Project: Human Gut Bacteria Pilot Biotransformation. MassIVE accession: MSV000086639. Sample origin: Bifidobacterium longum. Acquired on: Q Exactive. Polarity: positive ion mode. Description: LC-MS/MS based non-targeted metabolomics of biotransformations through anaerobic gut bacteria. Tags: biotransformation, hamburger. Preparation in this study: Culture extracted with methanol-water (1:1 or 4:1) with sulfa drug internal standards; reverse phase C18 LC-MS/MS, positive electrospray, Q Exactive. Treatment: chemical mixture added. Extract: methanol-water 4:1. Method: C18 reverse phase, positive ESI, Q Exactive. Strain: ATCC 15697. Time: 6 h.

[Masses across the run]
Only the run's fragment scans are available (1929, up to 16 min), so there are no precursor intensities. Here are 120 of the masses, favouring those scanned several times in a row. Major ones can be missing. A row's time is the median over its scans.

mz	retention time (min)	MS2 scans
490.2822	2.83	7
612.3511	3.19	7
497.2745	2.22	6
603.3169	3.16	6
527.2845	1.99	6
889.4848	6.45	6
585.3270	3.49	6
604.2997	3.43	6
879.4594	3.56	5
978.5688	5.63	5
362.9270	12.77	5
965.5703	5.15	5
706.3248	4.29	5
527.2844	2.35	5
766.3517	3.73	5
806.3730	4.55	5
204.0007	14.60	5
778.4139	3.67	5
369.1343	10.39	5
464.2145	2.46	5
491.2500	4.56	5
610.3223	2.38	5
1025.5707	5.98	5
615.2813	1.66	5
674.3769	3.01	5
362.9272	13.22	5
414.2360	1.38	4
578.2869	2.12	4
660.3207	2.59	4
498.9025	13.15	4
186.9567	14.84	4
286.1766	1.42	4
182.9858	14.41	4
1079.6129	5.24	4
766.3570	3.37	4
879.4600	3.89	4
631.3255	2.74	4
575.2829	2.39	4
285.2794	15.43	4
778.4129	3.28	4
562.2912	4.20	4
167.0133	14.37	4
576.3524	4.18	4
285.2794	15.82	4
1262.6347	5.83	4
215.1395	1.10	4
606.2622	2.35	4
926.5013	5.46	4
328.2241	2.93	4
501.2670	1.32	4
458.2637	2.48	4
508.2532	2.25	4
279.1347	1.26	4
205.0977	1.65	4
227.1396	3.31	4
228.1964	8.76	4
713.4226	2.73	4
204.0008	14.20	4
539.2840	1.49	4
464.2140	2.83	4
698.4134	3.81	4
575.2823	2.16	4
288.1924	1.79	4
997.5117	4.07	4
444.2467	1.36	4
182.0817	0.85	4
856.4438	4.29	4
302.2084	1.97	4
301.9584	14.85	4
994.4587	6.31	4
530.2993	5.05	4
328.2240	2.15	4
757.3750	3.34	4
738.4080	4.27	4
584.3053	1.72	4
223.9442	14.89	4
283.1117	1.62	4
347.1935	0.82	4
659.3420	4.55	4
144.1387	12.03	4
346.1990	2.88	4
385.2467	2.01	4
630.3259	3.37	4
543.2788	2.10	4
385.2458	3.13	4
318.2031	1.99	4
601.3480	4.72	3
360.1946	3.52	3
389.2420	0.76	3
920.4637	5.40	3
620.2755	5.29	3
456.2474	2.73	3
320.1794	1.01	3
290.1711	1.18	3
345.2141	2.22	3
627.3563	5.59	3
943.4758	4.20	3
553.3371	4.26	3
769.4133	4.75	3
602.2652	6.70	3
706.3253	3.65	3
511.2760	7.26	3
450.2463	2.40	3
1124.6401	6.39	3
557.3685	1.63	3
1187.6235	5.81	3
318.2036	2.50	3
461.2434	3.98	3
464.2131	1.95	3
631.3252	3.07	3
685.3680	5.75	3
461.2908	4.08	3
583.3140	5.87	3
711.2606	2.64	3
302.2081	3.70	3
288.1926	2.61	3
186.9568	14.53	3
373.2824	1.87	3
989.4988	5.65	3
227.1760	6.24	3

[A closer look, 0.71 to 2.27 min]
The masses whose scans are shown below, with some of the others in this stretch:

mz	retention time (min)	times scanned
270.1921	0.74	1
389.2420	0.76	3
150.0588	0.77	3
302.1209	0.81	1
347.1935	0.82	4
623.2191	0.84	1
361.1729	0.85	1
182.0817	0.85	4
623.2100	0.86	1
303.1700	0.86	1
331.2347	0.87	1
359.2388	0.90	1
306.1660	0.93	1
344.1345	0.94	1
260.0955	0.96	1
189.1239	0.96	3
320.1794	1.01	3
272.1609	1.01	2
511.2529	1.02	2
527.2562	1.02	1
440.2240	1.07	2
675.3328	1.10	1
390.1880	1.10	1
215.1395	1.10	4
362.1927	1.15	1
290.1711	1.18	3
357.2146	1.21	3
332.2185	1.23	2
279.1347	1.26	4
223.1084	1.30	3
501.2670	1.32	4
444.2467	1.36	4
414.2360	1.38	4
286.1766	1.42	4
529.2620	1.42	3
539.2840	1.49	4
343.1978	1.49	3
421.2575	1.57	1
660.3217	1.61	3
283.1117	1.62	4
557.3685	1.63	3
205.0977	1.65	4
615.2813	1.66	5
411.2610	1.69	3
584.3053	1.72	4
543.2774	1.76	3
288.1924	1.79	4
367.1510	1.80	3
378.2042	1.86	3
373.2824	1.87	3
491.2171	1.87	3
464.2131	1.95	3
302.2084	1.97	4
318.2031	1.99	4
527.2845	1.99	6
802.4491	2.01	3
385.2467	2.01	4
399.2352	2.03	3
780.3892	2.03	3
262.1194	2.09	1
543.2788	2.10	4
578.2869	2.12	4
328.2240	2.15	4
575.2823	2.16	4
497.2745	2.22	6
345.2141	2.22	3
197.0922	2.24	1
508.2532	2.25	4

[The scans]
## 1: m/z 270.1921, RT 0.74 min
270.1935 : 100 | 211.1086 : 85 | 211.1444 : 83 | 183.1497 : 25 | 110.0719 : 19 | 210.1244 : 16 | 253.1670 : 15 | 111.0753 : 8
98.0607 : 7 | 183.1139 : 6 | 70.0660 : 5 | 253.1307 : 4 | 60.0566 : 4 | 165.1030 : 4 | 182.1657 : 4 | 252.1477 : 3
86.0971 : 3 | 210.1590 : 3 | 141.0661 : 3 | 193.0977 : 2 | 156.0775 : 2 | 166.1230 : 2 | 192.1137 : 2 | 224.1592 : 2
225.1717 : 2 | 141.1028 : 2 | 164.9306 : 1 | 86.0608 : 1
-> Composition C12H24N5O2+; not identified further. Class: Carboxylic acids and derivatives.
Peak formulas, by exact mass: m/z 270.1935 C12H24N5O2+ (precursor) | m/z 253.1670 C12H21N4O2+ (NH3 lost) | m/z 211.1444 C11H19N2O2+ (CH5N3 lost) | m/z 210.1244 C10H16N3O2+ (C2H8N2 lost) | m/z 183.1497 C10H19N2O+ (C2H5N3O lost) | m/z 183.1139 C9H15N2O2+ (C3H9N3 lost) | m/z 182.1657 C10H20N3+ (C2H4N2O2 lost) | m/z 165.1030 C9H13N2O+ | m/z 110.0719 C5H8N3+ | m/z 98.0607 C5H8NO+ | m/z 70.0660 C4H8N+

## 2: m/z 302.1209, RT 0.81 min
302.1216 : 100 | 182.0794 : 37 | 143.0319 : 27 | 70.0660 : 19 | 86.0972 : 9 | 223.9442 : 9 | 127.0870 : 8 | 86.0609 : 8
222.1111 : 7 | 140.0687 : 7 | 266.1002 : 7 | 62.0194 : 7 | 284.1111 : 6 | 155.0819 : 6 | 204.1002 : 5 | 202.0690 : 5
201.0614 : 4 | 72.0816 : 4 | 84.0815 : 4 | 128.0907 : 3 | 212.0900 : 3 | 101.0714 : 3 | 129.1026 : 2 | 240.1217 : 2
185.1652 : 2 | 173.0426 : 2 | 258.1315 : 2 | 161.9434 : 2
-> Tentatively CC(C)C(NC(C=O)C(O)C(O)C(O)CO)C(=O)O or a related isomer (C11H21NO7, [M+Na]+).
Candidates for C11H21NO7 [M+Na]+, with the chance of each: CC(C)C(NC(C=O)C(O)C(O)C(O)CO)C(=O)O, p=0.31 | CC(C)C(NC1OC(CO)C(O)C(O)C1O)C(=O)O, p=0.04 | not listed, p=0.65
Peak formulas, by exact mass: m/z 302.1216 C11H21NNaO7+ (precursor) | m/z 284.1111 C11H19NNaO6+ (H2O lost) | m/z 258.1315 C10H21NNaO5+ (CO2 lost) | m/z 240.1217 C10H19NNaO4+ (CH2O3 lost) | m/z 222.1111 C10H17NNaO3+ (CH4O4 lost) | m/z 212.0900 C8H15NNaO4+ (C3H6O3 lost) | m/z 202.0690 C6H13NNaO5+ | m/z 182.0794 C7H13NNaO3+ | m/z 173.0426 C5H10NaO5+ | m/z 143.0319 C4H8NaO4+ | m/z 140.0687 C5H11NNaO2+ | m/z 86.0972 C5H12N+ | m/z 86.0609 C4H8NO+ | m/z 84.0815 C5H10N+ | m/z 72.0816 C4H10N+ | m/z 70.0660 C4H8N+

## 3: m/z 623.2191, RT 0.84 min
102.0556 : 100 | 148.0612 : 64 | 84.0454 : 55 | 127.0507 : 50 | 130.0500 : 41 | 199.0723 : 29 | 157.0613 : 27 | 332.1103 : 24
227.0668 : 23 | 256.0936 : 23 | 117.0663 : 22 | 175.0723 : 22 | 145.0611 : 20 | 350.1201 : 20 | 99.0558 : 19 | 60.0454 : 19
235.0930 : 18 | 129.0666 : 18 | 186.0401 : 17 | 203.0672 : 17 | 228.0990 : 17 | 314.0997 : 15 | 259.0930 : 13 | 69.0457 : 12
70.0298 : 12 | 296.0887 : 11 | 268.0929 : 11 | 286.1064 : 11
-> By mass alone: 157.0613 C6H9N2O3+, 148.0612 C5H10NO4+, 145.0611 C5H9N2O3+, 130.0500 C5H8NO3+, 129.0666 C5H9N2O2+, 127.0507 C5H7N2O2+, 117.0663 C4H9N2O2+, 102.0556 C4H8NO2+, 99.0558 C4H7N2O+.

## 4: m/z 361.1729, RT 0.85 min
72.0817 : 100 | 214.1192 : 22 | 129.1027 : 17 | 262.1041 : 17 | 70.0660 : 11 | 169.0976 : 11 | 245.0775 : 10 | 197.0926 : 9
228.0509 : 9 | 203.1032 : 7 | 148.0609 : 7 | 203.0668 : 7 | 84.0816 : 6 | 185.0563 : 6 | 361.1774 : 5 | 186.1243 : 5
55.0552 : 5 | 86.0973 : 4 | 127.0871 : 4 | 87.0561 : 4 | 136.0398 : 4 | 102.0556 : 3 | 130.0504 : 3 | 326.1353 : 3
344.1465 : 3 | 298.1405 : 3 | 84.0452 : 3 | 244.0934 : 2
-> Tentatively Val-Asn-Glu, CC(C)C(N)C(=O)NC(CC(N)=O)C(=O)NC(CCC(=O)O)C(=O)O or a related isomer (C14H24N4O7, [M+H]+).
Peak formulas, by exact mass: m/z 361.1774 C14H25N4O7+ (precursor) | m/z 262.1041 C9H16N3O6+ (C5H9NO lost) | m/z 245.0775 C9H13N2O6+ | m/z 228.0509 C9H10NO6+ | m/z 214.1192 C9H16N3O3+ | m/z 203.1032 C8H15N2O4+ | m/z 203.0668 C7H11N2O5+ | m/z 197.0926 C9H13N2O3+ | m/z 186.1243 C8H16N3O2+ | m/z 185.0563 C7H9N2O4+ | m/z 169.0976 C8H13N2O2+ | m/z 148.0609 C5H10NO4+ | m/z 129.1027 C6H13N2O+ | m/z 127.0871 C6H11N2O+ | m/z 86.0973 C5H12N+ | m/z 84.0816 C5H10N+ | m/z 72.0817 C4H10N+ | m/z 70.0660 C4H8N+ | m/z 55.0552 C4H7+

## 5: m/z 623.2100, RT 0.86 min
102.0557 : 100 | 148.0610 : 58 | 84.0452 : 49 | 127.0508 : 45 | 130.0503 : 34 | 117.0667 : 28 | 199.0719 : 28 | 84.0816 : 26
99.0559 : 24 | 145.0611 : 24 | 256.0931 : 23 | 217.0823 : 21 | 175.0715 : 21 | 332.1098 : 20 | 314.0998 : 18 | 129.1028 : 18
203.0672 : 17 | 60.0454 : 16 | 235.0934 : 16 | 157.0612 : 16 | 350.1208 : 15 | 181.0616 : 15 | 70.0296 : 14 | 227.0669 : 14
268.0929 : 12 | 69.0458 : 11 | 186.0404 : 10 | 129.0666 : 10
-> Tentative formulas, best first: C28H35N2O14+ 0.23. By mass alone: 157.0612 C6H9N2O3+, 148.0610 C5H10NO4+, 145.0611 C5H9N2O3+, 130.0503 C5H8NO3+, 129.1028 C6H13N2O+, 129.0666 C5H9N2O2+, 127.0508 C5H7N2O2+, 117.0667 C4H9N2O2+, 102.0557 C4H8NO2+, 99.0559 C4H7N2O+, 84.0816 C5H10N+, 84.0452 C4H6NO+, 70.0296 C3H4NO+.

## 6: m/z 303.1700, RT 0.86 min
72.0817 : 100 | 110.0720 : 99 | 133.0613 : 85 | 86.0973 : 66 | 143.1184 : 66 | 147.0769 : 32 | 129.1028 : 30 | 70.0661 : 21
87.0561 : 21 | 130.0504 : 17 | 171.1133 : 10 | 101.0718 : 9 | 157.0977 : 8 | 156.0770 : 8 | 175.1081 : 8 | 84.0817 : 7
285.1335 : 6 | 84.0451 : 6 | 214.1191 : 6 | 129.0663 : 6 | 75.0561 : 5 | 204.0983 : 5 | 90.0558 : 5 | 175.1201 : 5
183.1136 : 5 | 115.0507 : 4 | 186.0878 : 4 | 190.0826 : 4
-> By mass alone: 171.1133 C8H15N2O2+, 157.0977 C7H13N2O2+, 147.0769 C5H11N2O3+, 143.1184 C7H15N2O+, 130.0504 C5H8NO3+, 129.1028 C6H13N2O+, 129.0663 C5H9N2O2+, 110.0720 C5H8N3+, 101.0718 C4H9N2O+, 87.0561 C3H7N2O+, 86.0973 C5H12N+, 84.0817 C5H10N+, 84.0451 C4H6NO+, 75.0561 C2H7N2O+, 72.0817 C4H10N+.

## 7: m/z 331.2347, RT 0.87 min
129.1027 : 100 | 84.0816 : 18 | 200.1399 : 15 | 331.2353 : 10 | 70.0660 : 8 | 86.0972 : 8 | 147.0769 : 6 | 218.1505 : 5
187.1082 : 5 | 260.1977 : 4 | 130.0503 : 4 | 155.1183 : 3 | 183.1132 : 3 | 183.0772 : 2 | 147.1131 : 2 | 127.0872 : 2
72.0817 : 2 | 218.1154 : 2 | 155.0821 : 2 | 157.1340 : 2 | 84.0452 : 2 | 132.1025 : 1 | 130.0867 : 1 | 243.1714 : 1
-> Tentatively Lys-Ala-Leu, CC(C)CC(NC(=O)C(C)NC(=O)C(N)CCCCN)C(=O)O or a related isomer (C15H30N4O4, [M+H]+). Class: Polypeptides.
Peak formulas, by exact mass: m/z 331.2353 C15H31N4O4+ (precursor) | m/z 260.1977 C12H26N3O3+ (C3H5NO lost) | m/z 218.1505 C9H20N3O3+ | m/z 200.1399 C9H18N3O2+ | m/z 187.1082 C8H15N2O3+ | m/z 147.0769 C5H11N2O3+ | m/z 129.1027 C6H13N2O+ | m/z 86.0972 C5H12N+ | m/z 84.0816 C5H10N+ | m/z 70.0660 C4H8N+

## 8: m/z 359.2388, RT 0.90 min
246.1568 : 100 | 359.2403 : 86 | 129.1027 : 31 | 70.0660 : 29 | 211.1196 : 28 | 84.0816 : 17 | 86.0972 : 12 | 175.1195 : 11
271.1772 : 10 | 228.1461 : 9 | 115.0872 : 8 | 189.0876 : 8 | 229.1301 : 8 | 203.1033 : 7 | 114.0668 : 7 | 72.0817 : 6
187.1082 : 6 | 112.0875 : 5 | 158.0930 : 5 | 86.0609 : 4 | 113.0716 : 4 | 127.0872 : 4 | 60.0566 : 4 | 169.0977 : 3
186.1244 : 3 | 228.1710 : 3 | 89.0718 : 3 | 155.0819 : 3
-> By mass alone: 129.1027 C6H13N2O+, 115.0872 C5H11N2O+, 114.0668 C4H8N3O+, 86.0972 C5H12N+, 84.0816 C5H10N+, 72.0817 C4H10N+, 70.0660 C4H8N+.

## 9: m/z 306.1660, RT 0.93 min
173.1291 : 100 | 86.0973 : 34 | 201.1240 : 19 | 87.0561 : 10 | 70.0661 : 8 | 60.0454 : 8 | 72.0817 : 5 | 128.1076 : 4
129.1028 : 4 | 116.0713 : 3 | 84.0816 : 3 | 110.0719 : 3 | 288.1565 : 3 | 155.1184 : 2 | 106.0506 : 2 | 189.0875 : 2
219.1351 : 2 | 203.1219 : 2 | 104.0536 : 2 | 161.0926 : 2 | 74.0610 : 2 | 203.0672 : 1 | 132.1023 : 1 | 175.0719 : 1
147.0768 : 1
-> Ion C12H24N3O6+, likely [M+H]+ of C12H23N3O6; structure open. Class: Polypeptides.
Candidates for C12H23N3O6 [M+H]+, with the chance of each: Ser-Leu-Ser, CC(C)CC(NC(=O)C(N)CO)C(=O)NC(CO)C(=O)O, p=0.16 | Ser-Ile-Ser, CCC(C)C(NC(=O)C(N)CO)C(=O)NC(CO)C(=O)O, p=0.04 | not listed, p=0.80
Peak formulas, by exact mass: m/z 201.1240 C9H17N2O3+ | m/z 173.1291 C8H17N2O2+ | m/z 129.1028 C6H13N2O+ | m/z 128.1076 C7H14NO+ | m/z 87.0561 C3H7N2O+ | m/z 86.0973 C5H12N+ | m/z 72.0817 C4H10N+ | m/z 70.0661 C4H8N+ | m/z 60.0454 C2H6NO+

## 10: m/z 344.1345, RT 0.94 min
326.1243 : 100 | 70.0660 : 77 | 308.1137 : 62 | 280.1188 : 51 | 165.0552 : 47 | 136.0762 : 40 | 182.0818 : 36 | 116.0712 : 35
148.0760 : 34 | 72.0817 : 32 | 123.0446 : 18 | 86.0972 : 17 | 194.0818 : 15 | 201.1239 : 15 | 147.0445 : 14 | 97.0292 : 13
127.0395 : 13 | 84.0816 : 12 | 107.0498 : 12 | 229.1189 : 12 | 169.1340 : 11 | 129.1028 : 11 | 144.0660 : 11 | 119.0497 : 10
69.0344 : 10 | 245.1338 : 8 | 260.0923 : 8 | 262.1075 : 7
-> [M+H]+ of C15H21NO8; probably N-Fructosyl tyrosine, O=C(O)C(Cc1ccc(O)cc1)NCC1(O)OC(CO)C(O)C1O or a near isomer. Class: Carboxylic acids and derivatives.
Candidates for C15H21NO8 [M+H]+, with the chance of each: N-Fructosyl tyrosine, O=C(O)C(Cc1ccc(O)cc1)NCC1(O)OC(CO)C(O)C1O, p=0.26 | N-(1-deoxy-fructopyranos-1-yl)-tyrosine betaine, O=C(O)C(Cc1ccc(O)cc1)NCC1(O)OCC(O)C(O)C1O, p=0.15 | O=C(O)C(Cc1ccc(O)cc1)NCC(=O)C(O)C(O)C(O)CO, p=0.03 | not listed, p=0.56
Peak formulas, by exact mass: m/z 326.1243 C15H20NO7+ (H2O lost) | m/z 308.1137 C15H18NO6+ (2 H2O lost) | m/z 280.1188 C14H18NO5+ (CH2O2 + H2O lost) | m/z 262.1075 C14H16NO4+ | m/z 260.0923 C14H14NO4+ | m/z 194.0818 C10H12NO3+ | m/z 182.0818 C9H12NO3+ | m/z 165.0552 C9H9O3+ | m/z 148.0760 C9H10NO+ | m/z 147.0445 C9H7O2+ | m/z 144.0660 C6H10NO3+ | m/z 136.0762 C8H10NO+ | m/z 127.0395 C6H7O3+ | m/z 123.0446 C7H7O2+ | m/z 119.0497 C8H7O+ | m/z 116.0712 C5H10NO2+ | m/z 107.0498 C7H7O+ | m/z 97.0292 C5H5O2+ | m/z 86.0972 C5H12N+ | m/z 84.0816 C5H10N+ | m/z 72.0817 C4H10N+ | m/z 70.0660 C4H8N+ | m/z 69.0344 C4H5O+

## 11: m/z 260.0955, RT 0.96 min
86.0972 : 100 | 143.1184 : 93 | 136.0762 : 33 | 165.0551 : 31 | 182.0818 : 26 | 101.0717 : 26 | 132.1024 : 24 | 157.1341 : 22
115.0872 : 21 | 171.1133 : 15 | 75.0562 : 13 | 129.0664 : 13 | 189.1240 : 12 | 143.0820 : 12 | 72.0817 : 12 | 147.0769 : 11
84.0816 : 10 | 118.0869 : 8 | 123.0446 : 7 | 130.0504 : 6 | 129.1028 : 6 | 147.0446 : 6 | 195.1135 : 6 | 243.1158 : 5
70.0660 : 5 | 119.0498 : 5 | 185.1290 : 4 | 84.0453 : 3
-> By mass alone: 136.0762 C8H10NO+, 132.1024 C6H14NO2+, 130.0504 C5H8NO3+, 123.0446 C7H7O2+, 118.0869 C5H12NO2+, 86.0972 C5H12N+, 84.0816 C5H10N+, 75.0562 C2H7N2O+, 72.0817 C4H10N+.

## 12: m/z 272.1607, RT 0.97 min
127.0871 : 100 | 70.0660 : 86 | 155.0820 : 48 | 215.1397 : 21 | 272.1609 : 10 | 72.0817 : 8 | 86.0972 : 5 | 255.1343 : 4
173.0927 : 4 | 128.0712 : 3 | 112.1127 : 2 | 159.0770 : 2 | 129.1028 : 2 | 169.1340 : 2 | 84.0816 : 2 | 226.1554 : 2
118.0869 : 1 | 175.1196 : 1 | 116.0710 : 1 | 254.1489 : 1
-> Tentatively Gly-Pro-Val, CC(C)C(NC(=O)C1CCCN1C(=O)CN)C(=O)O or a related isomer (C12H21N3O4, [M+H]+). Class: Polypeptides.
Peak formulas, by exact mass: m/z 272.1609 C12H22N3O4+ (precursor) | m/z 215.1397 C10H19N2O3+ (C2H3NO lost) | m/z 155.0820 C7H11N2O2+ | m/z 127.0871 C6H11N2O+ | m/z 86.0972 C5H12N+ | m/z 72.0817 C4H10N+ | m/z 70.0660 C4H8N+

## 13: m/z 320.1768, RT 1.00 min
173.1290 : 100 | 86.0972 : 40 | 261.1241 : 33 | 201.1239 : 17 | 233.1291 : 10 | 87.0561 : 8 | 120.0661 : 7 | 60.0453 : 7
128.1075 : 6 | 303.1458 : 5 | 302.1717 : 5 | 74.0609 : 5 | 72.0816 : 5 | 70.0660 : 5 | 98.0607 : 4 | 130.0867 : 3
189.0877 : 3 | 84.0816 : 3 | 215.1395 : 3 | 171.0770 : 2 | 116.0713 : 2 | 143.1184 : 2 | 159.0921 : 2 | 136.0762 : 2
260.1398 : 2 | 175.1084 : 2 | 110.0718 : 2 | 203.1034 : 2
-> By mass alone: 173.1290 C8H17N2O2+, 128.1075 C7H14NO+, 120.0661 C4H10NO3+, 87.0561 C3H7N2O+, 86.0972 C5H12N+.

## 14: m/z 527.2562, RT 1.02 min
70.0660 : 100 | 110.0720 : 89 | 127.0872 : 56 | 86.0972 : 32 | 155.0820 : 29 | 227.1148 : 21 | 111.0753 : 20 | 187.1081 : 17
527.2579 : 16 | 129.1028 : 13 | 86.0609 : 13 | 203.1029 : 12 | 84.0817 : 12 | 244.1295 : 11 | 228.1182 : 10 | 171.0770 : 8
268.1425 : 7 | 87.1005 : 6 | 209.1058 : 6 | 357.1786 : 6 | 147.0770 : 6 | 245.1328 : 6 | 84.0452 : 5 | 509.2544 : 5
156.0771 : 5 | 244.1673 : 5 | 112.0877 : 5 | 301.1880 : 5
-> By mass alone: 171.0770 C7H11N2O3+, 156.0771 C6H10N3O2+, 155.0820 C7H11N2O2+, 147.0770 C5H11N2O3+, 129.1028 C6H13N2O+, 127.0872 C6H11N2O+, 110.0720 C5H8N3+, 86.0972 C5H12N+, 86.0609 C4H8NO+, 84.0817 C5H10N+, 84.0452 C4H6NO+.

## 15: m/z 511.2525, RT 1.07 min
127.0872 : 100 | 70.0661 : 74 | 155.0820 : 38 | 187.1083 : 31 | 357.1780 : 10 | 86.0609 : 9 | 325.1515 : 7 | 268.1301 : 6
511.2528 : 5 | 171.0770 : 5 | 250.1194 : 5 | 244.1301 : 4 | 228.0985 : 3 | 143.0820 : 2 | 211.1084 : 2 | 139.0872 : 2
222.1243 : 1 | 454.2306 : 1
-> Tentatively CC(NC(=O)C1CCCN1C(=O)CNC(=O)C1CC(O)CN1C(=O)C1CCCN1C(=O)CN)C(=O)O or a related isomer (C22H34N6O8, [M+H]+). Class: Polypeptides.
Peak formulas, by exact mass: m/z 511.2528 C22H35N6O8+ (precursor) | m/z 357.1780 C15H25N4O6+ | m/z 325.1515 C14H21N4O5+ | m/z 268.1301 C12H18N3O4+ | m/z 250.1194 C12H16N3O3+ | m/z 187.1083 C8H15N2O3+ | m/z 171.0770 C7H11N2O3+ | m/z 155.0820 C7H11N2O2+ | m/z 127.0872 C6H11N2O+ | m/z 86.0609 C4H8NO+ | m/z 70.0661 C4H8N+

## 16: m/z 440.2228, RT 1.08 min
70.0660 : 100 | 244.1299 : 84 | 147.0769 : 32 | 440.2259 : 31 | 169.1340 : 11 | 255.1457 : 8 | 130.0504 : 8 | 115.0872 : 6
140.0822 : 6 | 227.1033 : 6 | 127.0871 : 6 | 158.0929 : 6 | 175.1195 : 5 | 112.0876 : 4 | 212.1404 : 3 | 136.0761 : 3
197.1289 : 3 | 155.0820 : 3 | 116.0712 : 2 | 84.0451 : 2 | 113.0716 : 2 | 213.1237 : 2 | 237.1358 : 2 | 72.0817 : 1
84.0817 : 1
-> Tentative formulas, best first: C21H34N3O5S+ 0.32. By mass alone: 169.1340 C9H17N2O+, 158.0929 C6H12N3O2+, 147.0769 C5H11N2O3+, 140.0822 C6H10N3O+, 130.0504 C5H8NO3+, 127.0871 C6H11N2O+, 115.0872 C5H11N2O+, 70.0660 C4H8N+.

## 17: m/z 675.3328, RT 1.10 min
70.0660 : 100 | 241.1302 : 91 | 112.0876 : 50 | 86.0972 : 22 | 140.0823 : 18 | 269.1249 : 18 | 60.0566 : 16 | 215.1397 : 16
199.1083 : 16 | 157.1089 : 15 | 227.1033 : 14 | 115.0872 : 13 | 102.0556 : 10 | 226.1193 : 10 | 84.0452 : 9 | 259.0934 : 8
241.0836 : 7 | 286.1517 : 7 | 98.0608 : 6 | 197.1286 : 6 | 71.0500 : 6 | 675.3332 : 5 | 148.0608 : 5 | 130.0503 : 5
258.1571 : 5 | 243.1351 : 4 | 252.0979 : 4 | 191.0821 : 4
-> Tentatively CC(C)CC(NC(=O)C(CCC(=O)O)NC(=O)C(N)CCCN=C(N)N)C(=O)NC(CCC(=O)O)C(=O)NC(CCC(=O)O)C(=O)O or a related isomer (C27H46N8O12, [M+H]+). Class: Polypeptides.
Peak formulas, by exact mass: m/z 675.3332 C27H47N8O12+ (precursor) | m/z 259.0934 C10H15N2O6+ | m/z 258.1571 C10H20N5O3+ | m/z 241.1302 C10H17N4O3+ | m/z 227.1033 C10H15N2O4+ | m/z 226.1193 C10H16N3O3+ | m/z 215.1397 C10H19N2O3+ | m/z 199.1083 C9H15N2O3+ | m/z 197.1286 C10H17N2O2+ | m/z 157.1089 C6H13N4O+ | m/z 148.0608 C5H10NO4+ | m/z 140.0823 C6H10N3O+ | m/z 130.0503 C5H8NO3+ | m/z 115.0872 C5H11N2O+ | m/z 112.0876 C5H10N3+ | m/z 102.0556 C4H8NO2+ | m/z 98.0608 C5H8NO+ | m/z 86.0972 C5H12N+ | m/z 84.0452 C4H6NO+ | m/z 71.0500 C4H7O+ | m/z 70.0660 C4H8N+

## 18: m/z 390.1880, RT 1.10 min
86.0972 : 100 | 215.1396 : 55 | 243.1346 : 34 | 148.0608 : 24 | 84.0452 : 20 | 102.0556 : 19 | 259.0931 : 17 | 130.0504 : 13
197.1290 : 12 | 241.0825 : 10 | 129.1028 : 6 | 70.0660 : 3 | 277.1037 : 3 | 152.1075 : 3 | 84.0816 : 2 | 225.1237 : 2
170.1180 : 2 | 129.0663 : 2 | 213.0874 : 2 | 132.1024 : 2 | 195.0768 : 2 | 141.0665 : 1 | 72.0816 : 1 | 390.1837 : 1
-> Tentatively Leu-Glu-Glu, CC(C)CC(N)C(=O)NC(CCC(=O)O)C(=O)NC(CCC(=O)O)C(=O)O or a related isomer (C16H27N3O8, [M+H]+). Class: Polypeptides.
Candidates for C16H27N3O8 [M+H]+, with the chance of each: Leu-Glu-Glu, CC(C)CC(N)C(=O)NC(CCC(=O)O)C(=O)NC(CCC(=O)O)C(=O)O, p=0.40 | Ile-Glu-Glu, CCC(C)C(N)C(=O)NC(CCC(=O)O)C(=O)NC(CCC(=O)O)C(=O)O, p=0.06 | not listed, p=0.54
Peak formulas, by exact mass: m/z 259.0931 C10H15N2O6+ | m/z 243.1346 C11H19N2O4+ | m/z 241.0825 C10H13N2O5+ | m/z 215.1396 C10H19N2O3+ | m/z 197.1290 C10H17N2O2+ | m/z 148.0608 C5H10NO4+ | m/z 130.0504 C5H8NO3+ | m/z 129.1028 C6H13N2O+ | m/z 102.0556 C4H8NO2+ | m/z 86.0972 C5H12N+ | m/z 84.0452 C4H6NO+

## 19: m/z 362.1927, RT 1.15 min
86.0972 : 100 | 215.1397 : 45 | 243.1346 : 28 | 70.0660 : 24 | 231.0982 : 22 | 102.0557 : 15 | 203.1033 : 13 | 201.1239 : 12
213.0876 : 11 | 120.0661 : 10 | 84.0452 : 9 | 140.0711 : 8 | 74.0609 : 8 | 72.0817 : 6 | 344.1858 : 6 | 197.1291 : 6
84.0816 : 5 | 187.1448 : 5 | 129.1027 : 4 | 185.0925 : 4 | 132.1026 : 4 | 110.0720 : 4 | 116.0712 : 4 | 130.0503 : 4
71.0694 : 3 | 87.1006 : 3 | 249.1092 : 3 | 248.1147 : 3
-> Tentatively Ile-Glu-Thr, CCC(C)C(N)C(=O)NC(CCC(=O)O)C(=O)NC(C(=O)O)C(C)O or a related isomer (C15H27N3O7, [M+H]+). Class: Polypeptides.
Candidates for C15H27N3O7 [M+H]+, with the chance of each: Ile-Glu-Thr, CCC(C)C(N)C(=O)NC(CCC(=O)O)C(=O)NC(C(=O)O)C(C)O, p=0.42 | Leu-Glu-Thr, CC(C)CC(N)C(=O)NC(CCC(=O)O)C(=O)NC(C(=O)O)C(C)O, p=0.07 | not listed, p=0.51
Peak formulas, by exact mass: m/z 243.1346 C11H19N2O4+ | m/z 231.0982 C9H15N2O5+ | m/z 215.1397 C10H19N2O3+ | m/z 213.0876 C9H13N2O4+ | m/z 203.1033 C8H15N2O4+ | m/z 201.1239 C9H17N2O3+ | m/z 197.1291 C10H17N2O2+ | m/z 187.1448 C9H19N2O2+ | m/z 185.0925 C8H13N2O3+ | m/z 140.0711 C7H10NO2+ | m/z 132.1026 C6H14NO2+ | m/z 129.1027 C6H13N2O+ | m/z 120.0661 C4H10NO3+ | m/z 116.0712 C5H10NO2+ | m/z 110.0720 C5H8N3+ | m/z 102.0557 C4H8NO2+ | m/z 86.0972 C5H12N+ | m/z 84.0816 C5H10N+ | m/z 84.0452 C4H6NO+ | m/z 74.0609 C3H8NO+ | m/z 72.0817 C4H10N+ | m/z 70.0660 C4H8N+

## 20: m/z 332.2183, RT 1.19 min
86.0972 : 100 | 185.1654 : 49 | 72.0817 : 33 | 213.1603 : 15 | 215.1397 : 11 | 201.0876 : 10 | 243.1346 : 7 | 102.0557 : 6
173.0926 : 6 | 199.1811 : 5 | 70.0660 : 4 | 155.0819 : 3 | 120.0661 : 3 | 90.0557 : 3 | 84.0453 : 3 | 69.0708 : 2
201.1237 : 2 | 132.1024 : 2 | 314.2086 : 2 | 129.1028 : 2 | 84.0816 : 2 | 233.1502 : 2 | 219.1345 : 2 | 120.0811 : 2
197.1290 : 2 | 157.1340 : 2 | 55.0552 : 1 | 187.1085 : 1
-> Ion C15H30N3O5+, likely [M+H]+ of C15H29N3O5; structure open. Class: Polypeptides.
Candidates for C15H29N3O5 [M+H]+, with the chance of each: Ile-Ile-Ser, CCC(C)C(N)C(=O)NC(C(=O)NC(CO)C(=O)O)C(C)CC, p=0.09 | Ile-Leu-Ser, CCC(C)C(N)C(=O)NC(CC(C)C)C(=O)NC(CO)C(=O)O, p=0.08 | Leu-Ile-Ser, CCC(C)C(NC(=O)C(N)CC(C)C)C(=O)NC(CO)C(=O)O, p=0.07 | Leu-Leu-Ser, CC(C)CC(N)C(=O)NC(CC(C)C)C(=O)NC(CO)C(=O)O, p=0.05 | not listed, p=0.71
Peak formulas, by exact mass: m/z 243.1346 C11H19N2O4+ (C4H11NO lost) | m/z 215.1397 C10H19N2O3+ | m/z 213.1603 C11H21N2O2+ | m/z 201.0876 C8H13N2O4+ | m/z 199.1811 C11H23N2O+ | m/z 185.1654 C10H21N2O+ | m/z 173.0926 C7H13N2O3+ | m/z 102.0557 C4H8NO2+ | m/z 86.0972 C5H12N+ | m/z 72.0817 C4H10N+ | m/z 70.0660 C4H8N+

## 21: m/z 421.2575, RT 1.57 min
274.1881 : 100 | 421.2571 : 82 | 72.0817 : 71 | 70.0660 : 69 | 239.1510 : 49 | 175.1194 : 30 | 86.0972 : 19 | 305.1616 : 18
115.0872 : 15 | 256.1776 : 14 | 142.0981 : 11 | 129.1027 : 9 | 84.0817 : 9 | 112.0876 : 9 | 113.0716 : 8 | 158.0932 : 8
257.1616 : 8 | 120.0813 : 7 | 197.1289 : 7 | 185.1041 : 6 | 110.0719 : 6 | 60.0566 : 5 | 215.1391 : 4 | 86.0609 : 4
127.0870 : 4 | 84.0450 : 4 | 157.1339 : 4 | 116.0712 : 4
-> Ion C20H33N6O4+, likely [M+H]+ of C20H32N6O4; structure open.
Candidates for C20H32N6O4 [M+H]+, with the chance of each: Val-Arg-Phe, CC(C)C(N)C(=O)NC(CCCN=C(N)N)C(=O)NC(Cc1ccccc1)C(=O)O, p=0.48 | not listed, p=0.52
Peak formulas, by exact mass: m/z 421.2571 C20H33N6O4+ (precursor) | m/z 305.1616 C15H21N4O3+ | m/z 274.1881 C11H24N5O3+ | m/z 257.1616 C11H21N4O3+ | m/z 256.1776 C11H22N5O2+ | m/z 239.1510 C11H19N4O2+ | m/z 215.1391 C10H19N2O3+ | m/z 197.1289 C10H17N2O2+ | m/z 185.1041 C7H13N4O2+ | m/z 175.1194 C6H15N4O2+ | m/z 158.0932 C6H12N3O2+ | m/z 142.0981 C6H12N3O+ | m/z 129.1027 C6H13N2O+ | m/z 127.0870 C6H11N2O+ | m/z 120.0813 C8H10N+ | m/z 115.0872 C5H11N2O+ | m/z 113.0716 C5H9N2O+ | m/z 112.0876 C5H10N3+ | m/z 110.0719 C5H8N3+ | m/z 86.0972 C5H12N+ | m/z 86.0609 C4H8NO+ | m/z 84.0817 C5H10N+ | m/z 72.0817 C4H10N+ | m/z 70.0660 C4H8N+

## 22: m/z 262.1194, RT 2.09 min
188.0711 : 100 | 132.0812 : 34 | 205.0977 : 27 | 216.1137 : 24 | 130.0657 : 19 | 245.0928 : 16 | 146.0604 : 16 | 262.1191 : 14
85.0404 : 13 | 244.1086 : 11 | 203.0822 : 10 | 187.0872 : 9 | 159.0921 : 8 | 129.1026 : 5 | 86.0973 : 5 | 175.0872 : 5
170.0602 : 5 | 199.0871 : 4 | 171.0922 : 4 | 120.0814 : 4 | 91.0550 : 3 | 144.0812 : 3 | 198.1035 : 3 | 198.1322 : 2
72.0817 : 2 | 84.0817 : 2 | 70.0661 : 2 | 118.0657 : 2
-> Tentatively Glycyl-tryptophan, NCC(=O)NC(Cc1c[nH]c2ccccc12)C(=O)O or a related isomer (C13H15N3O3, [M+H]+). Class: Carboxylic acids and derivatives.
Peak formulas, by exact mass: m/z 262.1191 C13H16N3O3+ (precursor) | m/z 245.0928 C13H13N2O3+ (NH3 lost) | m/z 244.1086 C13H14N3O2+ (H2O lost) | m/z 216.1137 C12H14N3O+ (CH2O2 lost) | m/z 205.0977 C11H13N2O2+ (C2H3NO lost) | m/z 203.0822 C11H11N2O2+ (C2H5NO lost) | m/z 199.0871 C12H11N2O+ (CH5NO2 lost) | m/z 188.0711 C11H10NO2+ (C2H6N2O lost) | m/z 187.0872 C11H11N2O+ (C2H5NO2 lost) | m/z 175.0872 C10H11N2O+ (C3H5NO2 lost) | m/z 170.0602 C11H8NO+ (C2H8N2O2 lost) | m/z 159.0921 C10H11N2+ | m/z 146.0604 C9H8NO+ | m/z 132.0812 C9H10N+ | m/z 130.0657 C9H8N+ | m/z 86.0973 C5H12N+ | m/z 85.0404 C3H5N2O+

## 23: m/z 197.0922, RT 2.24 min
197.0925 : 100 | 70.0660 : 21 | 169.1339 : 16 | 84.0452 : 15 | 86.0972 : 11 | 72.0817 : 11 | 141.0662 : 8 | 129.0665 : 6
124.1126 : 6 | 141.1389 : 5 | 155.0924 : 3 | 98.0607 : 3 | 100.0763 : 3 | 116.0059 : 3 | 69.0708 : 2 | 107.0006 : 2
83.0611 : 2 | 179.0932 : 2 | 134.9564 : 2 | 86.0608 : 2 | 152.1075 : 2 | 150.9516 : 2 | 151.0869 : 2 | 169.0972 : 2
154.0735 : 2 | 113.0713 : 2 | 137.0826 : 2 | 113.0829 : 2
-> Ion formula probably C9H13N2O3+.
Peak formulas, by exact mass: m/z 197.0925 C9H13N2O3+ (precursor) | m/z 169.0972 C8H13N2O2+ (CO lost) | m/z 151.0869 C8H11N2O+ (CH2O2 lost) | m/z 141.0662 C6H9N2O2+ (C3H4O lost) | m/z 129.0665 C5H9N2O2+ (C4H4O lost) | m/z 113.0713 C5H9N2O+ (C4H4O2 lost) | m/z 100.0763 C5H10NO+ (C4H3NO2 lost) | m/z 98.0607 C5H8NO+ (C4H5NO2 lost) | m/z 86.0608 C4H8NO+ | m/z 84.0452 C4H6NO+ | m/z 83.0611 C4H7N2+ | m/z 72.0817 C4H10N+ | m/z 70.0660 C4H8N+ | m/z 69.0708 C5H9+

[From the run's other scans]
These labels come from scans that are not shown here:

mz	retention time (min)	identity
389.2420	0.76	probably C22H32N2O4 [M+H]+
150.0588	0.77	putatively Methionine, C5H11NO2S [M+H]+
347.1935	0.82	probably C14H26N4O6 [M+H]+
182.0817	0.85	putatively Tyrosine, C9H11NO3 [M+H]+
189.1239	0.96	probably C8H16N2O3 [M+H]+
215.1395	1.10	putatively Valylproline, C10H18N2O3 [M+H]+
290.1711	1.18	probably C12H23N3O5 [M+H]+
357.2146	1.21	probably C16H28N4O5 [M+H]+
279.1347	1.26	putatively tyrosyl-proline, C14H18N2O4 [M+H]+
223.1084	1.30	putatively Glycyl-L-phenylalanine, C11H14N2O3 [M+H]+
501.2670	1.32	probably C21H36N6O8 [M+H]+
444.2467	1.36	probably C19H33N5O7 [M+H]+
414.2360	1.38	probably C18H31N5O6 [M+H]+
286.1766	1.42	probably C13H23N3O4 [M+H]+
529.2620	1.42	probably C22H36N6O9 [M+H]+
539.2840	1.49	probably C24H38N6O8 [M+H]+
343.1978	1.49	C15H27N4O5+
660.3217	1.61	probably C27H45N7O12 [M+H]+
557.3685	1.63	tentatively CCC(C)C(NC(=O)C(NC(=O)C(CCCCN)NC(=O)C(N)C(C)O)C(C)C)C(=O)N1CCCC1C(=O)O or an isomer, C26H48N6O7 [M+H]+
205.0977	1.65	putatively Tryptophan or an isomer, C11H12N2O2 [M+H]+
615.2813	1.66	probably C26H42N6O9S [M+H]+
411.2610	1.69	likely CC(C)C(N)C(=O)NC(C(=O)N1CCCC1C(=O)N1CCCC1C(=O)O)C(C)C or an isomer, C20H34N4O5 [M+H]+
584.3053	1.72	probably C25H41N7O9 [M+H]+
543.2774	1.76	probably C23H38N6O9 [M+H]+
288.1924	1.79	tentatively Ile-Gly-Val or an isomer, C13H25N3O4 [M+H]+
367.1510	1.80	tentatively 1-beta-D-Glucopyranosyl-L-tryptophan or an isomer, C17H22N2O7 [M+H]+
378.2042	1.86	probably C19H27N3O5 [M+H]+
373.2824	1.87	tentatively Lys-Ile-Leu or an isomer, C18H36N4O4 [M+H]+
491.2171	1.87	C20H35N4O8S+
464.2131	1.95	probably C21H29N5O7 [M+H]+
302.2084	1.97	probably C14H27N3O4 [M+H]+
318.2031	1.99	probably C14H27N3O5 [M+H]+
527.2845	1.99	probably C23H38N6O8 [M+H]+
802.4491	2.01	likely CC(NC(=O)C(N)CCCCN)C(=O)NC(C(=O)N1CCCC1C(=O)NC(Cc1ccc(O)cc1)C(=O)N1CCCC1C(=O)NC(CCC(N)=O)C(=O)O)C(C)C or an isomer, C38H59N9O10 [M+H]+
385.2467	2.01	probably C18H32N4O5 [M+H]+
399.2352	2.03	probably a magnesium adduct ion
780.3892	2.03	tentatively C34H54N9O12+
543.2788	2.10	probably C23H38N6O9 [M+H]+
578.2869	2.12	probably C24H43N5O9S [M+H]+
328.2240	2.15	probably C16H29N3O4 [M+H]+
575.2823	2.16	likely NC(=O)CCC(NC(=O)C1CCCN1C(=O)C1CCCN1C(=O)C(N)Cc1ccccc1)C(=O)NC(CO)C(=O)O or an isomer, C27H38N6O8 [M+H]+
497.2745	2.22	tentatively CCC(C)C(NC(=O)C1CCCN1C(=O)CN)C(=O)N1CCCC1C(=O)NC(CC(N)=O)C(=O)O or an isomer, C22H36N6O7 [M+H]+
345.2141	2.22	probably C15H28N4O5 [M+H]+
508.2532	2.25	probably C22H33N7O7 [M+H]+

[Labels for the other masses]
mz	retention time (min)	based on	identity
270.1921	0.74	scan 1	C12H24N5O2+
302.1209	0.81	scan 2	tentatively CC(C)C(NC(C=O)C(O)C(O)C(O)CO)C(=O)O or an isomer, C11H21NO7 [M+Na]+
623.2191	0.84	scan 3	unlabelled
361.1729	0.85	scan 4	tentatively Val-Asn-Glu or an isomer, C14H24N4O7 [M+H]+
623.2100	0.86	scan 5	unlabelled
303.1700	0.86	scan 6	unlabelled
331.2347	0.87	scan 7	tentatively Lys-Ala-Leu or an isomer, C15H30N4O4 [M+H]+
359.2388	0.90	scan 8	unlabelled
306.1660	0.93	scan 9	probably C12H23N3O6 [M+H]+
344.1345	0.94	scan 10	likely N-Fructosyl tyrosine or an isomer, C15H21NO8 [M+H]+
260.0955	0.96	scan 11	unlabelled
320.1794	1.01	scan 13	unlabelled
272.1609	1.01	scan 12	tentatively Gly-Pro-Val or an isomer, C12H21N3O4 [M+H]+
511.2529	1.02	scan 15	tentatively CC(NC(=O)C1CCCN1C(=O)CNC(=O)C1CC(O)CN1C(=O)C1CCCN1C(=O)CN)C(=O)O or an isomer, C22H34N6O8 [M+H]+
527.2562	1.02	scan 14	unlabelled
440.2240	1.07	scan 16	unlabelled
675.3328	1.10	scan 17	tentatively CC(C)CC(NC(=O)C(CCC(=O)O)NC(=O)C(N)CCCN=C(N)N)C(=O)NC(CCC(=O)O)C(=O)NC(CCC(=O)O)C(=O)O or an isomer, C27H46N8O12 [M+H]+
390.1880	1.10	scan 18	tentatively Leu-Glu-Glu or an isomer, C16H27N3O8 [M+H]+
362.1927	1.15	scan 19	tentatively Ile-Glu-Thr or an isomer, C15H27N3O7 [M+H]+
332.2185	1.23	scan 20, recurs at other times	probably C15H29N3O5 [M+H]+ (perhaps background, or a peak's tail)
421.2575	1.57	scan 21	probably C20H32N6O4 [M+H]+
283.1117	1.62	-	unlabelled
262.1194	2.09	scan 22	tentatively Glycyl-tryptophan or an isomer, C13H15N3O3 [M+H]+
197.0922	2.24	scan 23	tentatively C9H13N2O3+